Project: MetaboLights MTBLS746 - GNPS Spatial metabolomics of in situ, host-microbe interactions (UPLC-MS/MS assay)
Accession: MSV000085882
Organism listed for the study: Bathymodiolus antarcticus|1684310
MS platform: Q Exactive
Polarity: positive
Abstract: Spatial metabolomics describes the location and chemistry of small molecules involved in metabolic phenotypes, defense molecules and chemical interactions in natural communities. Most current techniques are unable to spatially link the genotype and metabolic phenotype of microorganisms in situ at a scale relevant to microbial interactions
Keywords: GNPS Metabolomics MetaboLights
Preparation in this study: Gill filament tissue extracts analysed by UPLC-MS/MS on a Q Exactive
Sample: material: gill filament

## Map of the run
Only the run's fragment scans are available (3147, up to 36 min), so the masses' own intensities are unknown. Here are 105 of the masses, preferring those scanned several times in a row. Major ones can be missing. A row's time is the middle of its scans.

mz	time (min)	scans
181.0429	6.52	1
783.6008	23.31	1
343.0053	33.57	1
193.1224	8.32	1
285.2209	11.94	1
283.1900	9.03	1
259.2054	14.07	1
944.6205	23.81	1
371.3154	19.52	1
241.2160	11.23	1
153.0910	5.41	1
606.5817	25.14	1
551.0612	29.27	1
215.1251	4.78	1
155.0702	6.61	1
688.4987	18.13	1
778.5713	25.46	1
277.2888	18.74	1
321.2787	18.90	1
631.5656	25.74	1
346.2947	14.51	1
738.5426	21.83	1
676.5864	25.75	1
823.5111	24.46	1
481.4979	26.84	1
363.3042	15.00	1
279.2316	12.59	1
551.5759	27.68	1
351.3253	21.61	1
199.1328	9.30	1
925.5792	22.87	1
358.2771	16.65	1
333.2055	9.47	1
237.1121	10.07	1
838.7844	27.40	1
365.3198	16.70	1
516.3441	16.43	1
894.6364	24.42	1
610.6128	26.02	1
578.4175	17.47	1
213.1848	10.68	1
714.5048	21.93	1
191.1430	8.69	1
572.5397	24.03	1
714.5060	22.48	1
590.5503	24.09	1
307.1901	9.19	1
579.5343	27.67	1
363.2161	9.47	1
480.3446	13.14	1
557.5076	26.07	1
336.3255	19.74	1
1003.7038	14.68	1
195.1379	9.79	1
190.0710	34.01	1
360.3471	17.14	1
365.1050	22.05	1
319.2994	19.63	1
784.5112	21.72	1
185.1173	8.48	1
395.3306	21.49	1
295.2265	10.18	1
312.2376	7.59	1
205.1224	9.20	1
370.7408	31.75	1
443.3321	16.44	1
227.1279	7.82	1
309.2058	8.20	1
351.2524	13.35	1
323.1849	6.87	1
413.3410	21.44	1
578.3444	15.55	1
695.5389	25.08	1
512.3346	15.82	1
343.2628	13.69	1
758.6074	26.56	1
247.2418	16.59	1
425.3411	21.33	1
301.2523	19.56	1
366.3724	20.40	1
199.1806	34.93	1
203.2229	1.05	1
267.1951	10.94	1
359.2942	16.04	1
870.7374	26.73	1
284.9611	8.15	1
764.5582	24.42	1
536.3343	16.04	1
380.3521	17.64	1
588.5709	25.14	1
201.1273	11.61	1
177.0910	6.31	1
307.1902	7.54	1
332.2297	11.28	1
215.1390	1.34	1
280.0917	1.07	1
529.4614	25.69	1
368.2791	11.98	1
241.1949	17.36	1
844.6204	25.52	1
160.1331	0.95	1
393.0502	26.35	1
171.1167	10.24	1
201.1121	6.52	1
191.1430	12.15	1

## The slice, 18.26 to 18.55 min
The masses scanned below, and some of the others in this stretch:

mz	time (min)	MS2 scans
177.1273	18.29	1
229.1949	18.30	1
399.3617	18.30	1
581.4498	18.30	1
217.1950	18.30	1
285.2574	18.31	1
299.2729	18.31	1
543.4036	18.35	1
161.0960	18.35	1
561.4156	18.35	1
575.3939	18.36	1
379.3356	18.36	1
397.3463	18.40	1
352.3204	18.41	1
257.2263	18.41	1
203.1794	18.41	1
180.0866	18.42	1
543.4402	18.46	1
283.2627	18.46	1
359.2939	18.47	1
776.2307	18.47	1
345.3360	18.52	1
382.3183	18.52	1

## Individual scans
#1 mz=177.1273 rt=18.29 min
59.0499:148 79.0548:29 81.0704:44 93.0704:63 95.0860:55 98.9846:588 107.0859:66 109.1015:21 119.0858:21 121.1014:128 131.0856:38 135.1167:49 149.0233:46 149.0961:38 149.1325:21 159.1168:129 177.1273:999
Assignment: Ion formula C12H17O+; adduct and structure open.

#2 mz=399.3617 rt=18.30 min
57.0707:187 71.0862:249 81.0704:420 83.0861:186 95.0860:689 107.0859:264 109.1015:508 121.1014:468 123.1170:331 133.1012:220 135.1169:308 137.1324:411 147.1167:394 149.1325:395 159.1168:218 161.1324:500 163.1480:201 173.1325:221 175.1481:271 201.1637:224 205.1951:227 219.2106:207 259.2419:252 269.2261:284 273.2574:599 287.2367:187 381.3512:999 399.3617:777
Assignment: Ion formula C28H47O+; adduct and structure open. Estimated probability 1.00. Class: Steroids and steroid derivatives.
Peaks:
- 399.3617 = C28H47O+ (precursor)
- 287.2367 = C20H31O+
- 273.2574 = C20H33+
- 269.2261 = C20H29+
- 259.2419 = C19H31+
- 219.2106 = C16H27+
- 205.1951 = C15H25+
- 201.1637 = C15H21+
- 175.1481 = C13H19+
- 173.1325 = C13H17+
- 163.1480 = C12H19+
- 161.1324 = C12H17+
- 159.1168 = C12H15+
- 149.1325 = C11H17+
- 147.1167 = C11H15+
- 137.1324 = C10H17+
- 135.1169 = C10H15+
- 133.1012 = C10H13+
- 123.1170 = C9H15+
- 109.1015 = C8H13+
- 107.0859 = C8H11+
- 95.0860 = C7H11+
- 83.0861 = C6H11+
- 81.0704 = C6H9+
- 71.0862 = C5H11+
- 57.0707 = C4H9+

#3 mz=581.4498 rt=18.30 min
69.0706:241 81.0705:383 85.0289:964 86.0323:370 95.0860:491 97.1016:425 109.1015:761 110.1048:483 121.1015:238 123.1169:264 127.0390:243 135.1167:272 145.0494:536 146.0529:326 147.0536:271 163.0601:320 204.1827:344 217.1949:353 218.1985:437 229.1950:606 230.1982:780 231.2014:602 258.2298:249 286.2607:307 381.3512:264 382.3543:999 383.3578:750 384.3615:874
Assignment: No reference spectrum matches. No formula scored well. By mass alone: 135.1167 C10H15+, 127.0390 C6H7O3+, 123.1169 C9H15+, 109.1015 C8H13+, 97.1016 C7H13+, 95.0860 C7H11+, 85.0289 C4H5O2+, 81.0705 C6H9+.

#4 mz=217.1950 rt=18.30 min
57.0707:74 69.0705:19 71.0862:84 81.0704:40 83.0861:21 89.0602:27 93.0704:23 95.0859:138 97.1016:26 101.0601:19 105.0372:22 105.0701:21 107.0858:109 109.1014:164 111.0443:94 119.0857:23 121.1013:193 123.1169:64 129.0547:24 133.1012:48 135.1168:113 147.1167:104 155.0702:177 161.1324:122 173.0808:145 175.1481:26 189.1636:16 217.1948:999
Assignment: Ion formula probably C16H25+. Estimated probability 0.81.
Peaks:
- 217.1948 = C16H25+ (precursor)
- 189.1636 = C14H21+
- 175.1481 = C13H19+
- 161.1324 = C12H17+
- 147.1167 = C11H15+
- 135.1168 = C10H15+
- 133.1012 = C10H13+
- 123.1169 = C9H15+
- 119.0857 = C9H11+
- 109.1014 = C8H13+
- 107.0858 = C8H11+
- 105.0701 = C8H9+
- 97.1016 = C7H13+
- 95.0859 = C7H11+
- 93.0704 = C7H9+
- 83.0861 = C6H11+
- 81.0704 = C6H9+
- 71.0862 = C5H11+
- 69.0705 = C5H9+
- 57.0707 = C4H9+

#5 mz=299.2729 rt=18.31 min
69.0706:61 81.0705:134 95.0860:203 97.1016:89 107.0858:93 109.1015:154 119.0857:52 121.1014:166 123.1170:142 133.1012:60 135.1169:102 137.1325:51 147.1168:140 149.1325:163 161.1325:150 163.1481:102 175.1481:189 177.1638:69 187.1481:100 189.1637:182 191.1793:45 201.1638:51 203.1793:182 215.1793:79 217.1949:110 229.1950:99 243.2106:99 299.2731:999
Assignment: Ion formula C22H35+; adduct and structure open. Estimated probability 0.98.
Peaks:
- 299.2731 = C22H35+ (precursor)
- 243.2106 = C18H27+
- 229.1950 = C17H25+
- 217.1949 = C16H25+
- 215.1793 = C16H23+
- 203.1793 = C15H23+
- 201.1638 = C15H21+
- 191.1793 = C14H23+
- 189.1637 = C14H21+
- 187.1481 = C14H19+
- 177.1638 = C13H21+
- 175.1481 = C13H19+
- 163.1481 = C12H19+
- 161.1325 = C12H17+
- 149.1325 = C11H17+
- 147.1168 = C11H15+
- 137.1325 = C10H17+
- 135.1169 = C10H15+
- 133.1012 = C10H13+
- 123.1170 = C9H15+
- 119.0857 = C9H11+
- 109.1015 = C8H13+
- 107.0858 = C8H11+
- 97.1016 = C7H13+
- 95.0860 = C7H11+
- 81.0705 = C6H9+
- 69.0706 = C5H9+

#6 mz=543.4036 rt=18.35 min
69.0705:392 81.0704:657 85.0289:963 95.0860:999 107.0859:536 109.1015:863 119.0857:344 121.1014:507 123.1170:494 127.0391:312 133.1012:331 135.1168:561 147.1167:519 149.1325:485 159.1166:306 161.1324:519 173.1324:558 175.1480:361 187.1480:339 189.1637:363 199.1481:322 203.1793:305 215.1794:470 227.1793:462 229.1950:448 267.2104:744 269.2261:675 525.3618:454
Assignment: Ion formula C34H55O5+; adduct and structure open. Estimated probability 1.00.
Peaks:
- 269.2261 = C20H29+
- 267.2104 = C20H27+
- 229.1950 = C17H25+
- 227.1793 = C17H23+
- 215.1794 = C16H23+
- 203.1793 = C15H23+
- 199.1481 = C15H19+
- 189.1637 = C14H21+
- 187.1480 = C14H19+
- 175.1480 = C13H19+
- 173.1324 = C13H17+
- 161.1324 = C12H17+
- 159.1166 = C12H15+
- 149.1325 = C11H17+
- 147.1167 = C11H15+
- 135.1168 = C10H15+
- 133.1012 = C10H13+
- 127.0391 = C6H7O3+
- 123.1170 = C9H15+
- 119.0857 = C9H11+
- 109.1015 = C8H13+
- 107.0859 = C8H11+
- 95.0860 = C7H11+
- 85.0289 = C4H5O2+
- 81.0704 = C6H9+
- 69.0705 = C5H9+

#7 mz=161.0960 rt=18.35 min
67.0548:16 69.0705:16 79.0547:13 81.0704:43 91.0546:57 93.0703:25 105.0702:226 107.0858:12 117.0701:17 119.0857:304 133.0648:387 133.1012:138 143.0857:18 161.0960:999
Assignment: Ion formula C11H13O+; adduct and structure open. Estimated probability 0.99.
Peaks:
- 161.0960 = C11H13O+ (precursor)
- 143.0857 = C11H11+
- 133.1012 = C10H13+
- 133.0648 = C9H9O+
- 119.0857 = C9H11+
- 117.0701 = C9H9+
- 105.0702 = C8H9+
- 93.0703 = C7H9+
- 91.0546 = C7H7+
- 81.0704 = C6H9+
- 69.0705 = C5H9+
- 67.0548 = C5H7+

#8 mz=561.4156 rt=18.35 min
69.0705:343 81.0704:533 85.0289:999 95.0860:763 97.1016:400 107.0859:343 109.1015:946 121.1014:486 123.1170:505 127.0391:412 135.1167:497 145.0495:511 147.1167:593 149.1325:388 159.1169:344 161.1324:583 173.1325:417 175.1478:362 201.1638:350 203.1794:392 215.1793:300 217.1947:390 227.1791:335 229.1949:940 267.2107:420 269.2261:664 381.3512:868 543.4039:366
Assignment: Likely formula C34H56O6 ([M+H]+, ion C34H57O6+). Estimated probability 0.79.
Peaks:
- 269.2261 = C20H29+
- 267.2107 = C20H27+
- 229.1949 = C17H25+
- 227.1791 = C17H23+
- 217.1947 = C16H25+
- 215.1793 = C16H23+
- 203.1794 = C15H23+
- 201.1638 = C15H21+
- 175.1478 = C13H19+
- 173.1325 = C13H17+
- 161.1324 = C12H17+
- 159.1169 = C12H15+
- 149.1325 = C11H17+
- 147.1167 = C11H15+
- 145.0495 = C6H9O4+
- 135.1167 = C10H15+
- 127.0391 = C6H7O3+
- 123.1170 = C9H15+
- 109.1015 = C8H13+
- 107.0859 = C8H11+
- 97.1016 = C7H13+
- 95.0860 = C7H11+
- 85.0289 = C4H5O2+
- 81.0704 = C6H9+
- 69.0705 = C5H9+

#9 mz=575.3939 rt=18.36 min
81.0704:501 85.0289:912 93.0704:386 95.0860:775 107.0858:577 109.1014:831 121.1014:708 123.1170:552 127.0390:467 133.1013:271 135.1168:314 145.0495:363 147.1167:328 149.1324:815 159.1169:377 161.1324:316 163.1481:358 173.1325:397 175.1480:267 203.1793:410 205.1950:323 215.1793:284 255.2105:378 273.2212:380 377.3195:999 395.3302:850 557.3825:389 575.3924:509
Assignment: Likely formula C34H54O7 ([M+H]+, ion C34H55O7+). Estimated probability 0.80.
Peaks:
- 575.3924 = C34H55O7+ (precursor)
- 273.2212 = C19H29O+
- 255.2105 = C19H27+
- 215.1793 = C16H23+
- 205.1950 = C15H25+
- 203.1793 = C15H23+
- 175.1480 = C13H19+
- 173.1325 = C13H17+
- 163.1481 = C12H19+
- 161.1324 = C12H17+
- 159.1169 = C12H15+
- 149.1324 = C11H17+
- 147.1167 = C11H15+
- 145.0495 = C6H9O4+
- 135.1168 = C10H15+
- 133.1013 = C10H13+
- 127.0390 = C6H7O3+
- 123.1170 = C9H15+
- 109.1014 = C8H13+
- 107.0858 = C8H11+
- 95.0860 = C7H11+
- 93.0704 = C7H9+
- 85.0289 = C4H5O2+
- 81.0704 = C6H9+

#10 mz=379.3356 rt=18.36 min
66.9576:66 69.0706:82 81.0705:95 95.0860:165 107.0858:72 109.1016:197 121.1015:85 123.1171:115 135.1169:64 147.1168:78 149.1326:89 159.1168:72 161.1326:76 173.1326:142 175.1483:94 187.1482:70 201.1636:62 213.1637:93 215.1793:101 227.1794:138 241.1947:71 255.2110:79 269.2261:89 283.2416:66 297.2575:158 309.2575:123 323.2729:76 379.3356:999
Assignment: Ion formula C28H43+; adduct and structure open. Estimated probability 0.93.
Peaks:
- 379.3356 = C28H43+ (precursor)
- 309.2575 = C23H33+
- 297.2575 = C22H33+
- 269.2261 = C20H29+
- 255.2110 = C19H27+
- 241.1947 = C18H25+
- 227.1794 = C17H23+
- 215.1793 = C16H23+
- 213.1637 = C16H21+
- 201.1636 = C15H21+
- 187.1482 = C14H19+
- 175.1483 = C13H19+
- 173.1326 = C13H17+
- 161.1326 = C12H17+
- 159.1168 = C12H15+
- 149.1326 = C11H17+
- 147.1168 = C11H15+
- 135.1169 = C10H15+
- 123.1171 = C9H15+
- 109.1016 = C8H13+
- 107.0858 = C8H11+
- 95.0860 = C7H11+
- 81.0705 = C6H9+
- 69.0706 = C5H9+

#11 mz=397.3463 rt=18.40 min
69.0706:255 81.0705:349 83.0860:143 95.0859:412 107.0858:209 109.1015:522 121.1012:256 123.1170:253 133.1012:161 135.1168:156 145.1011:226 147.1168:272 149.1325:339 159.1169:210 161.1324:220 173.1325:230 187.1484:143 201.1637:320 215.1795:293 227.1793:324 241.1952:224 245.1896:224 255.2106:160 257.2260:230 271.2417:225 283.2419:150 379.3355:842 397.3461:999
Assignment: Ion formula C28H45O+; adduct and structure open. Estimated probability 1.00.
Possible structures (probability):
- zymosterol intermediate 1a, CC(C)=CCCC(C)C1CCC2C3=C(CCC21C)C1(C)CCC(O)C(CO)C1CC3 as [M+H-H2O]+: 6%
- C=C(C=CC(C)C1CCC2C3=CCC4CC(O)CCC4(C)C3CCC21C)C(C)C as [M+H]+: 5%
- none of these: 89%
Peaks:
- 397.3461 = C28H45O+ (precursor)
- 283.2419 = C21H31+
- 257.2260 = C19H29+
- 255.2106 = C19H27+
- 241.1952 = C18H25+
- 227.1793 = C17H23+
- 215.1795 = C16H23+
- 201.1637 = C15H21+
- 187.1484 = C14H19+
- 173.1325 = C13H17+
- 161.1324 = C12H17+
- 159.1169 = C12H15+
- 149.1325 = C11H17+
- 147.1168 = C11H15+
- 145.1011 = C11H13+
- 135.1168 = C10H15+
- 133.1012 = C10H13+
- 123.1170 = C9H15+
- 109.1015 = C8H13+
- 107.0858 = C8H11+
- 95.0859 = C7H11+
- 83.0860 = C6H11+
- 81.0705 = C6H9+
- 69.0706 = C5H9+

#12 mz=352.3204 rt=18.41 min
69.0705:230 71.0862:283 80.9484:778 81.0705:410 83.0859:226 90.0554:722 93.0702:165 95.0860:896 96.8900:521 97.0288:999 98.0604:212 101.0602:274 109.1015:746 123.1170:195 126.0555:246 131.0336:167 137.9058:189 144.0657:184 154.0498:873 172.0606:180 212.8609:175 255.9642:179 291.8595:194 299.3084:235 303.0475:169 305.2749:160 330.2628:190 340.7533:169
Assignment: Ion formula probably C22H42NO2+. Estimated probability 0.84.
Peaks:
- 126.0555 = C6H8NO2+
- 123.1170 = C9H15+
- 109.1015 = C8H13+
- 101.0602 = C5H9O2+
- 98.0604 = C5H8NO+
- 97.0288 = C5H5O2+
- 95.0860 = C7H11+
- 93.0702 = C7H9+
- 90.0554 = C3H8NO2+
- 83.0859 = C6H11+
- 81.0705 = C6H9+
- 71.0862 = C5H11+
- 69.0705 = C5H9+

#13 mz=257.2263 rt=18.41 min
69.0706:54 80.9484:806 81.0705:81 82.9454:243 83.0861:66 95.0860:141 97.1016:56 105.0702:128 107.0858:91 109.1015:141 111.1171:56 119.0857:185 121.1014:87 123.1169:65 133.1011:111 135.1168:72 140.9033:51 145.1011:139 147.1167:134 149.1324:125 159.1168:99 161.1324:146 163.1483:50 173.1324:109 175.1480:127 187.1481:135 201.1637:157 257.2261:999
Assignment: Ion formula C19H29+; adduct and structure open. Estimated probability 0.99.
Peaks:
- 257.2261 = C19H29+ (precursor)
- 201.1637 = C15H21+
- 187.1481 = C14H19+
- 175.1480 = C13H19+
- 173.1324 = C13H17+
- 163.1483 = C12H19+
- 161.1324 = C12H17+
- 159.1168 = C12H15+
- 149.1324 = C11H17+
- 147.1167 = C11H15+
- 145.1011 = C11H13+
- 135.1168 = C10H15+
- 133.1011 = C10H13+
- 123.1169 = C9H15+
- 119.0857 = C9H11+
- 111.1171 = C8H15+
- 109.1015 = C8H13+
- 107.0858 = C8H11+
- 105.0702 = C8H9+
- 97.1016 = C7H13+
- 95.0860 = C7H11+
- 83.0861 = C6H11+
- 81.0705 = C6H9+
- 69.0706 = C5H9+

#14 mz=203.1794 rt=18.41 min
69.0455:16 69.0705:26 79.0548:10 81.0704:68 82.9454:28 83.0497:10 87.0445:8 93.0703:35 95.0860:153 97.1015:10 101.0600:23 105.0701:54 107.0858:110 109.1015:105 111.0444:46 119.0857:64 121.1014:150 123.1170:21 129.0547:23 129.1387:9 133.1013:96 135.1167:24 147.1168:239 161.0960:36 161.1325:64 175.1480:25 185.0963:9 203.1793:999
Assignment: Ion formula C15H23+; adduct and structure open. Estimated probability 1.00.
Peaks:
- 203.1793 = C15H23+ (precursor)
- 175.1480 = C13H19+
- 161.1325 = C12H17+
- 147.1168 = C11H15+
- 135.1167 = C10H15+
- 133.1013 = C10H13+
- 123.1170 = C9H15+
- 119.0857 = C9H11+
- 109.1015 = C8H13+
- 107.0858 = C8H11+
- 105.0701 = C8H9+
- 97.1015 = C7H13+
- 95.0860 = C7H11+
- 93.0703 = C7H9+
- 81.0704 = C6H9+
- 79.0548 = C6H7+
- 69.0705 = C5H9+

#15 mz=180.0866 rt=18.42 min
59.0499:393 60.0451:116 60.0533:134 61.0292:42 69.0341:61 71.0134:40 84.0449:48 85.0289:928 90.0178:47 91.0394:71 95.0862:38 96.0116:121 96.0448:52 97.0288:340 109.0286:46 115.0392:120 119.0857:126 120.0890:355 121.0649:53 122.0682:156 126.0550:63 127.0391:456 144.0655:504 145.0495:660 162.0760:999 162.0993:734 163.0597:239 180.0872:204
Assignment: Likely formula C6H13NO5 ([M+H]+, ion C6H14NO5+). Estimated probability 0.92.
Possible structures for C6H13NO5 [M+H]+ (probability):
- Glucosamine, NC1C(O)OC(CO)C(O)C1O: 12%
- 2-amino-3,4,5,6-tetrahydroxyhexanal, NC(C=O)C(O)C(O)C(O)CO: 9%
- Scyllo-inosamine, NC1C(O)C(O)C(O)C(O)C1O: 8%
- Kanosamine, NC(C(O)C=O)C(O)C(O)CO: 5%
- none of these: 66%
Peaks:
- 180.0872 = C6H14NO5+ (precursor)
- 163.0597 = C6H11O5+
- 162.0760 = C6H12NO4+
- 145.0495 = C6H9O4+
- 144.0655 = C6H10NO3+
- 127.0391 = C6H7O3+
- 126.0550 = C6H8NO2+
- 115.0392 = C5H7O3+
- 109.0286 = C6H5O2+
- 97.0288 = C5H5O2+
- 96.0448 = C5H6NO+
- 91.0394 = C3H7O3+
- 90.0178 = C2H4NO3+
- 85.0289 = C4H5O2+
- 84.0449 = C4H6NO+
- 69.0341 = C4H5O+
- 61.0292 = C2H5O2+
- 60.0451 = C2H6NO+
- 59.0499 = C3H7O+

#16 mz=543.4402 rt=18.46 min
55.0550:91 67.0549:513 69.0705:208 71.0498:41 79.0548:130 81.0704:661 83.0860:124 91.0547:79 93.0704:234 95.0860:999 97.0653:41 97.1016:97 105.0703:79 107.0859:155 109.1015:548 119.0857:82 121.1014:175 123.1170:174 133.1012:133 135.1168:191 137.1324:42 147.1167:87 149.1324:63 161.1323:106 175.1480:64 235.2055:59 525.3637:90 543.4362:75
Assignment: Ion formula C35H59O4+; adduct and structure open. Estimated probability 0.99. Class: Glycerolipids.
Peaks:
- 543.4362 = C35H59O4+ (precursor)
- 235.2055 = C16H27O+
- 175.1480 = C13H19+
- 161.1323 = C12H17+
- 149.1324 = C11H17+
- 147.1167 = C11H15+
- 137.1324 = C10H17+
- 135.1168 = C10H15+
- 133.1012 = C10H13+
- 123.1170 = C9H15+
- 119.0857 = C9H11+
- 109.1015 = C8H13+
- 107.0859 = C8H11+
- 105.0703 = C8H9+
- 97.1016 = C7H13+
- 97.0653 = C6H9O+
- 95.0860 = C7H11+
- 93.0704 = C7H9+
- 91.0547 = C7H7+
- 83.0860 = C6H11+
- 81.0704 = C6H9+
- 79.0548 = C6H7+
- 71.0498 = C4H7O+
- 69.0705 = C5H9+
- 67.0549 = C5H7+
- 55.0550 = C4H7+

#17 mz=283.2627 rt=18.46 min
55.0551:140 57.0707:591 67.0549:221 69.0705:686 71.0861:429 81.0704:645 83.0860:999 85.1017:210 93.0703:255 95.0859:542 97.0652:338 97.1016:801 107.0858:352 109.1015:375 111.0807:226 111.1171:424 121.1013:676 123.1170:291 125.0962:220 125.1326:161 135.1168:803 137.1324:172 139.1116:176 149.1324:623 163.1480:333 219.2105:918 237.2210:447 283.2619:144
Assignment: Ion formula C18H35O2+; adduct and structure open. Estimated probability 1.00.
Peaks:
- 283.2619 = C18H35O2+ (precursor)
- 237.2210 = C16H29O+
- 219.2105 = C16H27+
- 149.1324 = C11H17+
- 139.1116 = C9H15O+
- 137.1324 = C10H17+
- 135.1168 = C10H15+
- 125.1326 = C9H17+
- 125.0962 = C8H13O+
- 123.1170 = C9H15+
- 111.1171 = C8H15+
- 111.0807 = C7H11O+
- 109.1015 = C8H13+
- 107.0858 = C8H11+
- 97.1016 = C7H13+
- 97.0652 = C6H9O+
- 95.0859 = C7H11+
- 93.0703 = C7H9+
- 85.1017 = C6H13+
- 83.0860 = C6H11+
- 81.0704 = C6H9+
- 71.0861 = C5H11+
- 69.0705 = C5H9+
- 67.0549 = C5H7+
- 57.0707 = C4H9+
- 55.0551 = C4H7+

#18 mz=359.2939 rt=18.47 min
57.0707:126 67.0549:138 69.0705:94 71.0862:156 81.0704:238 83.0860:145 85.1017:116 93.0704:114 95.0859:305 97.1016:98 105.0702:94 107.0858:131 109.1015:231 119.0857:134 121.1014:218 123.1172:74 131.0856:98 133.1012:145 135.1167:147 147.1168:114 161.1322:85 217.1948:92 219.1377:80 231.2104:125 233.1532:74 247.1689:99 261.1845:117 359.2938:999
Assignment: Ion formula C24H39O2+; adduct and structure open. Estimated probability 1.00.
Peaks:
- 359.2938 = C24H39O2+ (precursor)
- 247.1689 = C16H23O2+
- 231.2104 = C17H27+
- 219.1377 = C14H19O2+
- 217.1948 = C16H25+
- 161.1322 = C12H17+
- 147.1168 = C11H15+
- 135.1167 = C10H15+
- 133.1012 = C10H13+
- 131.0856 = C10H11+
- 123.1172 = C9H15+
- 119.0857 = C9H11+
- 109.1015 = C8H13+
- 107.0858 = C8H11+
- 105.0702 = C8H9+
- 97.1016 = C7H13+
- 95.0859 = C7H11+
- 93.0704 = C7H9+
- 85.1017 = C6H13+
- 83.0860 = C6H11+
- 81.0704 = C6H9+
- 71.0862 = C5H11+
- 69.0705 = C5H9+
- 67.0549 = C5H7+
- 57.0707 = C4H9+

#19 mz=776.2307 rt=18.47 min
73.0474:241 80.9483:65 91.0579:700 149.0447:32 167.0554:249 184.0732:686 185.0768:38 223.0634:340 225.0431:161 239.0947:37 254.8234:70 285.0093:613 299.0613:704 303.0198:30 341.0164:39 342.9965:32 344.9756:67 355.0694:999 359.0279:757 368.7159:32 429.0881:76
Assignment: Reads as siloxane background ion. Estimated probability 0.95.

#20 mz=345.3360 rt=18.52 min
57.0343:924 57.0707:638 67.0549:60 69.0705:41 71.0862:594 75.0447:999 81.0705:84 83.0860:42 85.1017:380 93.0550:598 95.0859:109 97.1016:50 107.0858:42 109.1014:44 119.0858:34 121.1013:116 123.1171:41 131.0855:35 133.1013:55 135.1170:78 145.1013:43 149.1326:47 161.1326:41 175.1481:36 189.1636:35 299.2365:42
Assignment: C21H44O3, seen as [M+H]+: MG O-18:0. The spectrum gives chain length, not branching or attachment site. (ether monoacylglycerol).
Peaks:
- 123.1171 = C9H15+
- 109.1014 = C8H13+
- 107.0858 = C8H11+
- 97.1016 = C7H13+
- 95.0859 = C7H11+
- 93.0550 = C3H9O3+
- 85.1017 = C6H13+
- 83.0860 = C6H11+
- 81.0705 = C6H9+
- 75.0447 = C3H7O2+
- 71.0862 = C5H11+
- 69.0705 = C5H9+
- 67.0549 = C5H7+
- 57.0707 = C4H9+
- 57.0343 = C3H5O+

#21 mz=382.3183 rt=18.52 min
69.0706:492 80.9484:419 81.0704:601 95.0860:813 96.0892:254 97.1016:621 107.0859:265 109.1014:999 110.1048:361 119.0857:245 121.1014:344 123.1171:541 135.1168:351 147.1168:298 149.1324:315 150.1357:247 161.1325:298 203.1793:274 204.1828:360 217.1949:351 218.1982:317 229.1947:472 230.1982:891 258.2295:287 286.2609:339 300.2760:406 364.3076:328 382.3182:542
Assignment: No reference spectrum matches. No formula scored well. By mass alone: 161.1325 C12H17+, 149.1324 C11H17+, 147.1168 C11H15+, 135.1168 C10H15+, 123.1171 C9H15+, 119.0857 C9H11+, 109.1014 C8H13+, 107.0859 C8H11+, 97.1016 C7H13+, 95.0860 C7H11+, 81.0704 C6H9+.

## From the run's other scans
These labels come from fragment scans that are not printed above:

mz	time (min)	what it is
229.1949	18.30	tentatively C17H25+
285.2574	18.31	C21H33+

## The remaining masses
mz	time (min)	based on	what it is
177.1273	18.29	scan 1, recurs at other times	probably C12H17O+ (perhaps background, or a peak's tail)
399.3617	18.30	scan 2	C28H47O+
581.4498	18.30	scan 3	unknown
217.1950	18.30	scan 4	tentatively C16H25+
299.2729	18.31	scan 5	C22H35+
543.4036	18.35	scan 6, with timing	probably [M+H-H2O]+ of the molecule that gives 561.4156 (C34H56O6)
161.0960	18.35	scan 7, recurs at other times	C11H13O+ (perhaps background, or a peak's tail)
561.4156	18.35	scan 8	probably C34H56O6 [M+H]+
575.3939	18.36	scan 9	probably C34H54O7 [M+H]+
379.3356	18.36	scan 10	C28H43+
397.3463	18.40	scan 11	C28H45O+
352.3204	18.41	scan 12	tentatively C22H42NO2+
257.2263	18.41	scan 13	C19H29+
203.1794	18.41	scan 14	C15H23+
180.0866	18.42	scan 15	probably C6H13NO5 [M+H]+
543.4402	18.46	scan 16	C35H59O4+
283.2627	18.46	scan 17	C18H35O2+
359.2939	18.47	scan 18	C24H39O2+
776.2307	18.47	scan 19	probably a siloxane background ion
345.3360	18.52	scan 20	putatively MG O-18:0, C21H44O3 [M+H]+
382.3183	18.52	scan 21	unknown

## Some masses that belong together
- At 18.35 min, 2 masses probably come from one molecule, C34H56O6: 561.4156 [M+H]+ and 543.4036 [M+H-H2O]+.